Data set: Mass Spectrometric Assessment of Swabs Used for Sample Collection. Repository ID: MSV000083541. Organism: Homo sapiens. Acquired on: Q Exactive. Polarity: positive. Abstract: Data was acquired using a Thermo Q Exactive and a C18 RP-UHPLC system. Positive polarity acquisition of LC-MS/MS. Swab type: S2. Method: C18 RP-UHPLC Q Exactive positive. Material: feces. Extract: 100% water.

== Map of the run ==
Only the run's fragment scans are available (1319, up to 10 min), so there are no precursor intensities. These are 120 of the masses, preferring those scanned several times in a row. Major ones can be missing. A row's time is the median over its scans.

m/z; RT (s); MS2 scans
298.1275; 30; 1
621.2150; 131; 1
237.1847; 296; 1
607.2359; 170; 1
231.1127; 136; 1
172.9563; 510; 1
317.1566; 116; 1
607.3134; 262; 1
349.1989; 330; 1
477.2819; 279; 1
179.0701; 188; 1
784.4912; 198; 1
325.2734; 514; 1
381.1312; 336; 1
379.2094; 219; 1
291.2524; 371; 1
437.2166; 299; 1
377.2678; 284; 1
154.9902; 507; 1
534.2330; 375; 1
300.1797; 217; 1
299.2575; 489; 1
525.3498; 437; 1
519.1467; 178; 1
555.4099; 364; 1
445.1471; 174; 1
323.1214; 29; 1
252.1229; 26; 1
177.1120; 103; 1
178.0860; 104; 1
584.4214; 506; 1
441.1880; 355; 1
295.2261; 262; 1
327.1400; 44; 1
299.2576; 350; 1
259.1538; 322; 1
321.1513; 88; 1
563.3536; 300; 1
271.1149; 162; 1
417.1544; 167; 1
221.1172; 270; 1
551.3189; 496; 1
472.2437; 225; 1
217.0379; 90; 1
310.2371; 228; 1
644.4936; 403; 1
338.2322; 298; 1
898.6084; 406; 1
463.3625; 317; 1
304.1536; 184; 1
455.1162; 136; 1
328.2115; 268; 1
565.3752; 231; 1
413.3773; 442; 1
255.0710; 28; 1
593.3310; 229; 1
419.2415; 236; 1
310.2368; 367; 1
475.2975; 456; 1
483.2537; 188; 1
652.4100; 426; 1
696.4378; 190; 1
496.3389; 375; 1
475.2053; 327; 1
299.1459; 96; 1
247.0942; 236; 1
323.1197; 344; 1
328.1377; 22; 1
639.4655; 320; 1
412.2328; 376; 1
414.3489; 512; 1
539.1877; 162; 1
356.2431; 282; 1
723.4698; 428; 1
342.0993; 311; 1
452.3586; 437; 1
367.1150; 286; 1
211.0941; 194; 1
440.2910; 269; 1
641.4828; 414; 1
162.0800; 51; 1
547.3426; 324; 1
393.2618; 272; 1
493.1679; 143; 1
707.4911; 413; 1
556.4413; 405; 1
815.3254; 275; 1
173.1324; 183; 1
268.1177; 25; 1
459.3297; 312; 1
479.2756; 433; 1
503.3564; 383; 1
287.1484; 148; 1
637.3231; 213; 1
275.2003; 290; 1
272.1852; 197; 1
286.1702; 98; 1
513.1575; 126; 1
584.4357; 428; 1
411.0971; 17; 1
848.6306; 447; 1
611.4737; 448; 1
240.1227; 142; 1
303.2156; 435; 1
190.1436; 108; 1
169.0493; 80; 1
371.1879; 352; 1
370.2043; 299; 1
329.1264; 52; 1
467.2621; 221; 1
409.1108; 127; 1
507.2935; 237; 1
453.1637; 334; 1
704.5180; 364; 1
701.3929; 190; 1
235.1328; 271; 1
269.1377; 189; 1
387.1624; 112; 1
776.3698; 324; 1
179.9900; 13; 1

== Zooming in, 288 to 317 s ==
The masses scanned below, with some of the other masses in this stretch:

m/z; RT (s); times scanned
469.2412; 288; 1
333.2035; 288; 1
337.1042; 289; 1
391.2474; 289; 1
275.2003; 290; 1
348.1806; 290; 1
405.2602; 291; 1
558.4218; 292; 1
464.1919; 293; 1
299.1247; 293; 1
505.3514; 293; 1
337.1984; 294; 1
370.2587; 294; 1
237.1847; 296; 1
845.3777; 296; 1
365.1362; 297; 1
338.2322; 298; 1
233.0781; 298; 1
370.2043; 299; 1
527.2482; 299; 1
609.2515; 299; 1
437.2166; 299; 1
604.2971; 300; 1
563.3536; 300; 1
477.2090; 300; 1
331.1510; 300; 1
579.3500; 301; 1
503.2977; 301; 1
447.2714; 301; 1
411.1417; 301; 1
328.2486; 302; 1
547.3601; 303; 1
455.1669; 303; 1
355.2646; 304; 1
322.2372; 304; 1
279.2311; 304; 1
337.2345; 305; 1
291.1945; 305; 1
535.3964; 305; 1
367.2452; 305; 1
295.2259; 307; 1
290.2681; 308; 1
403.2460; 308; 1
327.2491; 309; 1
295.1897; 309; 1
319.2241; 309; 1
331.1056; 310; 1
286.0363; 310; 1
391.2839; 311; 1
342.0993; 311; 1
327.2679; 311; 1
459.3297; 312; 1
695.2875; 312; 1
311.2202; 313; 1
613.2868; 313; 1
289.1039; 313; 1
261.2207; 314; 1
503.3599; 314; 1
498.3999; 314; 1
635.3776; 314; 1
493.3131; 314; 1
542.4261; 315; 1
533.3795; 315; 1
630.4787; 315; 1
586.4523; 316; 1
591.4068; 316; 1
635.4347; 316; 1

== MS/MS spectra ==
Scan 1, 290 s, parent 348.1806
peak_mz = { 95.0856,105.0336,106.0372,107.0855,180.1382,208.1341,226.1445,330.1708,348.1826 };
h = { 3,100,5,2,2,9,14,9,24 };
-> Composition C19H26NO5+; not identified further. (p = 1.00). Likely class: Benzene and substituted derivatives.
Peaks: 348.1826 C19H26NO5+ (precursor) | 330.1708 C19H24NO4+ (loss of H2O) | 226.1445 C12H20NO3+ | 208.1341 C12H18NO2+ | 105.0336 C7H5O+

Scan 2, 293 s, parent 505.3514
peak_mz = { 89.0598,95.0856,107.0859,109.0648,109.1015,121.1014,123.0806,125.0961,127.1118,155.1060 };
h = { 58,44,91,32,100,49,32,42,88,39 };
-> Likely formula C30H48O6 ([M+H]+, ion C30H49O6+). (p = 0.72).
Peaks: 155.1060 C9H15O2+ | 127.1118 C8H15O+ | 125.0961 C8H13O+ | 123.0806 C8H11O+ | 121.1014 C9H13+ | 109.1015 C8H13+ | 109.0648 C7H9O+ | 107.0859 C8H11+ | 95.0856 C7H11+

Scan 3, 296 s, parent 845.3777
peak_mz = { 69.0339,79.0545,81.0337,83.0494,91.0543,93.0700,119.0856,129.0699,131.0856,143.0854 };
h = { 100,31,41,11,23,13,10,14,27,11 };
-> Fragments with one fitting formula: 143.0854 C11H11+, 131.0856 C10H11+, 129.0699 C10H9+, 119.0856 C9H11+, 93.0700 C7H9+, 91.0543 C7H7+, 83.0494 C5H7O+, 81.0337 C5H5O+, 79.0545 C6H7+, 69.0339 C4H5O+.

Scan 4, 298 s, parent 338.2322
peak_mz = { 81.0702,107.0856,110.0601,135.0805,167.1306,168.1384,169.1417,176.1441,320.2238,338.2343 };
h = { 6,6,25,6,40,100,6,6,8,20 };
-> Composition C19H32NO4+; not identified further. (p = 0.98).
Peaks: 338.2343 C19H32NO4+ (precursor) | 176.1441 C12H18N+ | 168.1384 C10H18NO+ | 135.0805 C9H11O+ | 110.0601 C6H8NO+ | 107.0856 C8H11+ | 81.0702 C6H9+

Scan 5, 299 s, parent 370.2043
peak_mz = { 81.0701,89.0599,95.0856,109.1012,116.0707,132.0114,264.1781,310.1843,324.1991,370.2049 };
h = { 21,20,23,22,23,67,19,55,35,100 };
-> Likely formula C19H31NO4S ([M+H]+, ion C19H32NO4S+). (p = 0.85). Likely class: Carboxylic acids and derivatives.
Peaks: 370.2049 C19H32NO4S+ (precursor) | 324.1991 C18H30NO2S+ (loss of CH2O2) | 310.1843 C17H28NO2S+ (loss of C2H4O2) | 264.1781 C16H26NS+ | 132.0114 C4H6NO2S+ | 116.0707 C5H10NO2+ | 109.1012 C8H13+ | 95.0856 C7H11+ | 81.0701 C6H9+

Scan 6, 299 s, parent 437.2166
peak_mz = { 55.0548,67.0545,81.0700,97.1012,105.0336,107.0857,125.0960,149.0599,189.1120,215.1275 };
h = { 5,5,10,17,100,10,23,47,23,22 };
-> Tentative composition C23H33O8+. (p = 0.63).
Peaks: 215.1275 C11H19O4+ | 189.1120 C9H17O4+ | 149.0599 C9H9O2+ | 125.0960 C8H13O+ | 107.0857 C8H11+ | 105.0336 C7H5O+ | 97.1012 C7H13+ | 81.0700 C6H9+ | 67.0545 C5H7+ | 55.0548 C4H7+

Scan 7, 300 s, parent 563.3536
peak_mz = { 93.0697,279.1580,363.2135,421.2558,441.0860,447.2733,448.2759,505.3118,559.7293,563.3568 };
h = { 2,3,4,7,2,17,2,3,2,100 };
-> Likely formula C30H52O8 ([M+Na]+, ion C30H52NaO8+). A better scan would help confirm this. (p = 0.71).
Peaks: 563.3568 C30H52NaO8+ (precursor) | 505.3118 C27H46NaO7+ (loss of C3H6O) | 447.2733 C24H40NaO6+ | 421.2558 C22H38NaO6+ | 363.2135 C19H32NaO5+ | 93.0697 C7H9+
Structure candidates for C30H52O8 [M+Na]+, most likely first: CC(C)(O)C=CCC(C)(O)C1CCC(C)(C2CCC(C3(C)CCC(C(C)(O)CC=CC(C)(C)OO)O3)O2)O1 0.15 | something else 0.85

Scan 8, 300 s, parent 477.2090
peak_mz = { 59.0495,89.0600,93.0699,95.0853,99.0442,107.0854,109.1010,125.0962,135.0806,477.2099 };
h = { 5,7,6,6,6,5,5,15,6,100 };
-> Fragments with one fitting formula: 135.0806 C9H11O+, 125.0962 C8H13O+, 109.1010 C8H13+, 107.0854 C8H11+, 99.0442 C5H7O2+, 95.0853 C7H11+, 93.0699 C7H9+, 89.0600 C4H9O2+, 59.0495 C3H7O+.

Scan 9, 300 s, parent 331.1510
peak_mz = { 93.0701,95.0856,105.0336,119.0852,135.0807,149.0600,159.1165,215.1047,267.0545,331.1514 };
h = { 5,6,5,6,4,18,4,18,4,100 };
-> Tentative composition C17H24NaO5+. (p = 0.79).
Peaks: 331.1514 C17H24NaO5+ (precursor) | 215.1047 C12H16NaO2+ | 159.1165 C12H15+ | 149.0600 C9H9O2+ | 135.0807 C9H11O+ | 119.0852 C9H11+ | 105.0336 C7H5O+ | 95.0856 C7H11+ | 93.0701 C7H9+

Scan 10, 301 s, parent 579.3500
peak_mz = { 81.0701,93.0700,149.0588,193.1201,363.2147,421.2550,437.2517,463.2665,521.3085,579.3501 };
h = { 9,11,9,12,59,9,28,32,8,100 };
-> Tentative formulas, best first: C30H52NaO9+, score 0.09. Fragments with one fitting formula: 93.0700 C7H9+, 81.0701 C6H9+.

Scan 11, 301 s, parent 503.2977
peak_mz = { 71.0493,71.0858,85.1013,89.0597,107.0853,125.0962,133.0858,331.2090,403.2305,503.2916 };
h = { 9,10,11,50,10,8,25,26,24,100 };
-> Fragments with one fitting formula: 133.0858 C6H13O3+, 125.0962 C8H13O+, 107.0853 C8H11+, 89.0597 C4H9O2+, 85.1013 C6H13+, 71.0858 C5H11+, 71.0493 C4H7O+.

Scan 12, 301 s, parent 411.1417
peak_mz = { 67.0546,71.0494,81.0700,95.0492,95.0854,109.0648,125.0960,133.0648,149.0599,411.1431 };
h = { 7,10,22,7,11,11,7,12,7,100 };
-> Tentative composition C21H24NaO7+. (p = 0.55).
Peaks: 411.1431 C21H24NaO7+ (precursor) | 149.0599 C9H9O2+ | 133.0648 C9H9O+ | 125.0960 C8H13O+ | 109.0648 C7H9O+ | 95.0854 C7H11+ | 95.0492 C6H7O+ | 81.0700 C6H9+ | 71.0494 C4H7O+ | 67.0546 C5H7+

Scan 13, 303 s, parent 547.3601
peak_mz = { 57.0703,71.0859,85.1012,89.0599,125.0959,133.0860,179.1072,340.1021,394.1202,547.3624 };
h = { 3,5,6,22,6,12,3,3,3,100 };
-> Tentative composition C32H51O7+. A better scan would help confirm this. (p = 0.51).
Peaks: 547.3624 C32H51O7+ (precursor) | 179.1072 C11H15O2+ | 125.0959 C8H13O+ | 85.1012 C6H13+ | 71.0859 C5H11+ | 57.0703 C4H9+

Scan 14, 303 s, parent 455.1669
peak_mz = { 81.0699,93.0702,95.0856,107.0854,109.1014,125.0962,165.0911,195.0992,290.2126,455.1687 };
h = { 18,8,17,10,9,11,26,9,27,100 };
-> Tentative composition C23H28NaO8+. (p = 0.74).
Peaks: 455.1687 C23H28NaO8+ (precursor) | 195.0992 C9H16NaO3+ | 165.0911 C10H13O2+ | 125.0962 C8H13O+ | 109.1014 C8H13+ | 107.0854 C8H11+ | 95.0856 C7H11+ | 93.0702 C7H9+ | 81.0699 C6H9+

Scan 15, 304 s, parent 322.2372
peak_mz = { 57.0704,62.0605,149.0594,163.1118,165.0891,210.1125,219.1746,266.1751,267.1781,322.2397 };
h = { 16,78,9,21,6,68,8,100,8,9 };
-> Tentatively CC(C)(C)c1cc(CCC(=O)NCCO)cc(C(C)(C)C)c1O or a related isomer (C19H31NO3, [M+H]+). (p = 0.50).
Peaks: 322.2397 C19H32NO3+ (precursor) | 266.1751 C15H24NO3+ (loss of C4H8) | 219.1746 C15H23O+ | 210.1125 C11H16NO3+ | 163.1118 C11H15O+ | 149.0594 C9H9O2+ | 62.0605 C2H8NO+ | 57.0704 C4H9+
Structure candidates for C19H31NO3 [M+H]+, most likely first: CC(C)(C)c1cc(CCC(=O)NCCO)cc(C(C)(C)C)c1O 0.40 | CC(C)(C)c1cc(CCC(=O)OCCN)cc(C(C)(C)C)c1O (in silico) 0.05 | something else 0.55

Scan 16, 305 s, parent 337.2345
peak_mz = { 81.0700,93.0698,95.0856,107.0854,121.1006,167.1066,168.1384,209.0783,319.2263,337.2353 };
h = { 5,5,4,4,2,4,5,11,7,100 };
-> Likely formula C18H34O4 ([M+Na]+, ion C18H34NaO4+). A better scan would help confirm this. (p = 0.84).
Peaks: 337.2353 C18H34NaO4+ (precursor) | 209.0783 C9H14NaO4+ | 167.1066 C10H15O2+ | 121.1006 C9H13+ | 107.0854 C8H11+ | 95.0856 C7H11+ | 93.0698 C7H9+ | 81.0700 C6H9+

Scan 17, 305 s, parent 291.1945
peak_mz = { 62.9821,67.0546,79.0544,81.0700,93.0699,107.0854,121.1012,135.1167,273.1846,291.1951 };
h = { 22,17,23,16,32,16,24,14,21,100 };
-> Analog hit: FA 18:3;O | [M+H-H2O]+ | delta +13.9793 | +O -H2. That gives C18H27O3+. Most simply CH2 oxidized to a carbonyl, position undetermined. The link is tentative.
Peaks: 291.1951 C18H27O3+ (precursor) | 273.1846 C18H25O2+ (loss of H2O) | 135.1167 C10H15+ | 121.1012 C9H13+ | 107.0854 C8H11+ | 93.0699 C7H9+ | 81.0700 C6H9+ | 79.0544 C6H7+ | 67.0546 C5H7+

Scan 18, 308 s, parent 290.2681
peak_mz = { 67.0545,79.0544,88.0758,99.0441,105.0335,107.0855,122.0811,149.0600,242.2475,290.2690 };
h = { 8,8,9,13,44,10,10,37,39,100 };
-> Likely formula C16H35NO3 ([M+H]+, ion C16H36NO3+). (p = 0.80). Likely class: Organonitrogen compounds. A better scan would help confirm this.
Peaks: 290.2690 C16H36NO3+ (precursor) | 242.2475 C15H32NO+ (loss of CH4O2) | 122.0811 C4H12NO3+ | 107.0855 C8H11+ | 99.0441 C5H7O2+ | 88.0758 C4H10NO+ | 79.0544 C6H7+ | 67.0545 C5H7+
Structure candidates for C16H35NO3 [M+H]+, most likely first: N,N-bis(2-hydroxyethyl)dodecan-1-amine oxide, CCCCCCCCCCCC[N+]([O-])(CCO)CCO 0.40 | something else 0.60

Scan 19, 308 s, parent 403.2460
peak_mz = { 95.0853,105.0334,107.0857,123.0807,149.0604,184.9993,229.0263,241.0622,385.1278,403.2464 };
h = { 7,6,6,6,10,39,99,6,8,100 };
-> Tentative composition C22H36NaO5+. A better scan would help confirm this.

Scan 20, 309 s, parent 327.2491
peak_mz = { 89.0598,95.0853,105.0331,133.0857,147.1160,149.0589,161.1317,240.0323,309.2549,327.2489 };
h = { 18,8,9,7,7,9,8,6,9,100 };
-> Fragments with one fitting formula: 95.0853 C7H11+, 89.0598 C4H9O2+.

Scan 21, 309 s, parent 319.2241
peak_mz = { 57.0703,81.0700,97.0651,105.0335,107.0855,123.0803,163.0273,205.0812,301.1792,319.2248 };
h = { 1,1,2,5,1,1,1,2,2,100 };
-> Composition C18H32NaO3+; not identified further. Another ion of the same compound would help confirm this. (p = 0.96).
Peaks: 319.2248 C18H32NaO3+ (precursor) | 123.0803 C8H11O+ | 107.0855 C8H11+ | 105.0335 C7H5O+ | 97.0651 C6H9O+ | 81.0700 C6H9+ | 57.0703 C4H9+

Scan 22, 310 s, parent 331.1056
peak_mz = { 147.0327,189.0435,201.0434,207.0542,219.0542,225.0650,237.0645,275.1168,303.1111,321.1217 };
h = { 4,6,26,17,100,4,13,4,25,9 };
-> Reads as metal adduct ion. (p = 0.88)

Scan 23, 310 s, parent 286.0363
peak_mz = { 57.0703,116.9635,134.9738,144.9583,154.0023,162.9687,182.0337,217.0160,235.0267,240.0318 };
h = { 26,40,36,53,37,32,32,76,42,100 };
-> Likely iron adduct ion: FeC10H16NO5+. (p = 0.83)

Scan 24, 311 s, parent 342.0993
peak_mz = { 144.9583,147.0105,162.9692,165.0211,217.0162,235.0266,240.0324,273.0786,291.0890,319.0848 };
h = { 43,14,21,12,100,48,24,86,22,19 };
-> Likely iron adduct ion: FeC14H24NO5+. (p = 0.61)

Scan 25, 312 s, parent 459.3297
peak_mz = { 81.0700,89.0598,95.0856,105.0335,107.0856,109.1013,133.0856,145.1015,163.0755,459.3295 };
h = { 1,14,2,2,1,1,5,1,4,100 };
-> Tentative composition C23H48NaO7+. Another ion of the same compound would help confirm this. (p = 0.55).
Peaks: 459.3295 C23H48NaO7+ (precursor) | 163.0755 C10H11O2+ | 145.1015 C11H13+ | 133.0856 C6H13O3+ | 109.1013 C8H13+ | 107.0856 C8H11+ | 105.0335 C7H5O+ | 95.0856 C7H11+ | 89.0598 C4H9O2+ | 81.0700 C6H9+

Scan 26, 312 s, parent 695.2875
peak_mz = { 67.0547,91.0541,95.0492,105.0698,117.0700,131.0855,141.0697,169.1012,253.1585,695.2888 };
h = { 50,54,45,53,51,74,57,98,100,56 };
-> Tentative composition C32H48NaO15+. Another ion of the same compound would help confirm this. (p = 0.63).
Peaks: 695.2888 C32H48NaO15+ (precursor) | 253.1585 C18H21O+ | 169.1012 C13H13+ | 141.0697 C11H9+ | 131.0855 C10H11+ | 117.0700 C9H9+ | 105.0698 C8H9+ | 95.0492 C6H7O+ | 91.0541 C7H7+ | 67.0547 C5H7+

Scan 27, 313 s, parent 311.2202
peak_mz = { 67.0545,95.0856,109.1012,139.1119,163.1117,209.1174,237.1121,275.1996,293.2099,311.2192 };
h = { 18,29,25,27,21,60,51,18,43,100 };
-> Losses from the precursor: H2O to 293.2099, 2 H2O to 275.1996. Fragments with one fitting formula: 163.1117 C11H15O+, 139.1119 C9H15O+, 109.1012 C8H13+, 95.0856 C7H11+, 67.0545 C5H7+.

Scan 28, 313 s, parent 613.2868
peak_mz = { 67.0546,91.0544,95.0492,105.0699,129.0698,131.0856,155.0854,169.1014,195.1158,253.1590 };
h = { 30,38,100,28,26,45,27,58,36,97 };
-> Tentative formulas, best first: C30H45O13+, score 0.35. Fragments with one fitting formula: 169.1014 C13H13+, 155.0854 C12H11+, 131.0856 C10H11+, 129.0698 C10H9+, 105.0699 C8H9+, 95.0492 C6H7O+, 91.0544 C7H7+, 67.0546 C5H7+.

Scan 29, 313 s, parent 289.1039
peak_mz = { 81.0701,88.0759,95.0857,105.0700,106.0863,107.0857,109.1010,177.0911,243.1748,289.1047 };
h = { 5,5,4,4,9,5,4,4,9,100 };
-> Fragments with one fitting formula: 109.1010 C8H13+, 107.0857 C8H11+, 106.0863 C4H12NO2+, 105.0700 C8H9+, 95.0857 C7H11+, 88.0759 C4H10NO+, 81.0701 C6H9+.

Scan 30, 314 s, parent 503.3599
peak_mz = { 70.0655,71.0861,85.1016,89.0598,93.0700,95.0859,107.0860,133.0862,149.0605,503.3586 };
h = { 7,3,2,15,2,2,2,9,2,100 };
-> Fragments with one fitting formula: 133.0862 C6H13O3+, 107.0860 C8H11+, 95.0859 C7H11+, 93.0700 C7H9+, 89.0598 C4H9O2+, 85.1016 C6H13+, 71.0861 C5H11+, 70.0655 C4H8N+.

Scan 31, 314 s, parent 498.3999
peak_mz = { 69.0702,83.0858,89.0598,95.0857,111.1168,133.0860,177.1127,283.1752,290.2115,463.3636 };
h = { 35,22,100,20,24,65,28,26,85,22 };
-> Likely formula C25H52O8 ([M+NH4]+, ion C25H56NO8+). (p = 0.84).
Peaks: 463.3636 C25H51O7+ (loss of H2O + NH3) | 283.1752 C12H27O7+ | 177.1127 C8H17O4+ | 133.0860 C6H13O3+ | 111.1168 C8H15+ | 95.0857 C7H11+ | 89.0598 C4H9O2+ | 83.0858 C6H11+ | 69.0702 C5H9+
Structure candidates for C25H52O8 [M+NH4]+, most likely first: CCCCCCCCCCCC(O)COCCOCCOCCOCCOCCOCCO (in silico) 0.10 | CCCCCCCCCCCOCCOCCOCCOCCOCCOCCOCCO 0.04 | something else 0.86

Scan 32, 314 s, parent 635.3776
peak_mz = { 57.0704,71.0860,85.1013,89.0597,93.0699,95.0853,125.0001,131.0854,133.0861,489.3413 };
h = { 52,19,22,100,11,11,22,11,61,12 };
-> Fragments with one fitting formula: 133.0861 C6H13O3+, 131.0854 C10H11+, 95.0853 C7H11+, 93.0699 C7H9+, 89.0597 C4H9O2+, 85.1013 C6H13+, 71.0860 C5H11+, 57.0704 C4H9+.

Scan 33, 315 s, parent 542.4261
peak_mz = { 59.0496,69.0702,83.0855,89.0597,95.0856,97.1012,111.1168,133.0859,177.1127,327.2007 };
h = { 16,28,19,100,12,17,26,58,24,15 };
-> Likely formula C27H56O9 ([M+NH4]+, ion C27H60NO9+). (p = 0.98).
Peaks: 327.2007 C14H31O8+ | 177.1127 C8H17O4+ | 133.0859 C6H13O3+ | 111.1168 C8H15+ | 97.1012 C7H13+ | 95.0856 C7H11+ | 89.0597 C4H9O2+ | 83.0855 C6H11+ | 69.0702 C5H9+ | 59.0496 C3H7O+
Structure candidates for C27H56O9 [M+NH4]+, most likely first: CCCCCCCCCCCC(O)COCCOCCOCCOCCOCCOCCOCCO (in silico) 0.09 | CCCCCCCCCCCCOCOCCOCCOCCOCCOCCOCCOCCO 0.05 | something else 0.86

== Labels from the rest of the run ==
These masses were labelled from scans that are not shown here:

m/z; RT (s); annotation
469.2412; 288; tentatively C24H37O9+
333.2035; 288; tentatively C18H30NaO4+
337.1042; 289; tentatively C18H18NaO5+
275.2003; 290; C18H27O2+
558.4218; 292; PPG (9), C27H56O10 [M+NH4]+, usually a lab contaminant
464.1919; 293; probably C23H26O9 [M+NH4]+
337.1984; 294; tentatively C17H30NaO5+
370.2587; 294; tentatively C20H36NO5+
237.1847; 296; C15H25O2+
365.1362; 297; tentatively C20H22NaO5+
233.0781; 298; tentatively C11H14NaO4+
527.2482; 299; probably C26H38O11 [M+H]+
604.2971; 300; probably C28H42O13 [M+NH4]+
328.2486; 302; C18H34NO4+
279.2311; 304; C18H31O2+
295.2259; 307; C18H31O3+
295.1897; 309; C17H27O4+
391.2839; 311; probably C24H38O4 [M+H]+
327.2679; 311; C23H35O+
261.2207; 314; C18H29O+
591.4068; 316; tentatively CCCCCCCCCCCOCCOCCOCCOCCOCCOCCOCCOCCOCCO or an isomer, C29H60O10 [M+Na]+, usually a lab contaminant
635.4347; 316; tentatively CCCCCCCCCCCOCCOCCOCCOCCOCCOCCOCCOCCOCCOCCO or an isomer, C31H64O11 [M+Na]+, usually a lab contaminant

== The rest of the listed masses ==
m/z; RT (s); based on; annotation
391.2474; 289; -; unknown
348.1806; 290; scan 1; C19H26NO5+
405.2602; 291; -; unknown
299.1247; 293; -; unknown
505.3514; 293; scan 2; probably C30H48O6 [M+H]+
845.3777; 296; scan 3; unknown
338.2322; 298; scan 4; C19H32NO4+
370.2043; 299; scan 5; probably C19H31NO4S [M+H]+
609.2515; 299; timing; probably [M+Na]+ of the molecule that gives 604.2971 (C28H42O13)
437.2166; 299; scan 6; tentatively C23H33O8+
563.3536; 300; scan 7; probably C30H52O8 [M+Na]+
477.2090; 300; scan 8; unknown
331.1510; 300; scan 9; tentatively C17H24NaO5+
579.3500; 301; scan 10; unknown
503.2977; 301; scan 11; unknown
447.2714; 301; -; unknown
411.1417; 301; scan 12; tentatively C21H24NaO7+
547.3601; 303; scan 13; tentatively C32H51O7+
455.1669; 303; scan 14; tentatively C23H28NaO8+
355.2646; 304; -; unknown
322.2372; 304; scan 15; tentatively CC(C)(C)c1cc(CCC(=O)NCCO)cc(C(C)(C)C)c1O or an isomer, C19H31NO3 [M+H]+, usually a lab contaminant
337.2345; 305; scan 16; probably C18H34O4 [M+Na]+
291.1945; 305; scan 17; C18H27O3+
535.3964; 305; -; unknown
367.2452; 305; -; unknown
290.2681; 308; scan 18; probably C16H35NO3 [M+H]+
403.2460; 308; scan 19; tentatively C22H36NaO5+
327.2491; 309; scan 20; unknown
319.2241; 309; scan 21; probably C18H32NaO3+
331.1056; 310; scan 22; probably a metal adduct ion
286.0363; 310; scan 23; probably an iron adduct ion
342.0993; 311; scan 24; probably an iron adduct ion
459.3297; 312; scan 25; tentatively C23H48NaO7+
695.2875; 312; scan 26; tentatively C32H48NaO15+
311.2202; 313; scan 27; unknown
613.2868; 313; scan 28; unknown
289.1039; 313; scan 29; unknown
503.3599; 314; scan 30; unknown
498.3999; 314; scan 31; probably C25H52O8 [M+NH4]+, in a PEG-type series, so probably a contaminant
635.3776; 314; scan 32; unknown
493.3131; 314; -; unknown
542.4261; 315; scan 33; probably C27H56O9 [M+NH4]+, in a PEG-type series, so probably a contaminant
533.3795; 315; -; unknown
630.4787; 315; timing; probably [M+NH4]+ of the molecule that gives 635.4347 (tentatively CCCCCCCCCCCOCCOCCOCCOCCOCCOCCOCCOCCOCCOCCO or an isomer), usually a lab contaminant
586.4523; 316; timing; probably [M+NH4]+ of the molecule that gives 591.4068 (tentatively CCCCCCCCCCCOCCOCCOCCOCCOCCOCCOCCOCCOCCO or an isomer), usually a lab contaminant

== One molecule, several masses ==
- At 300 s, 2 masses probably come from one molecule, C28H42O13: 604.2971 [M+NH4]+ and 609.2515 [M+Na]+.
- At 316 s, 2 masses probably come from one molecule, tentatively CCCCCCCCCCCOCCOCCOCCOCCOCCOCCOCCOCCOCCO or an isomer (C29H60O10), usually a lab contaminant: 591.4068 [M+Na]+ and 586.4523 [M+NH4]+.
- At 316 s, 2 masses probably come from one molecule, tentatively CCCCCCCCCCCOCCOCCOCCOCCOCCOCCOCCOCCOCCOCCO or an isomer (C31H64O11), usually a lab contaminant: 635.4347 [M+Na]+ and 630.4787 [M+NH4]+.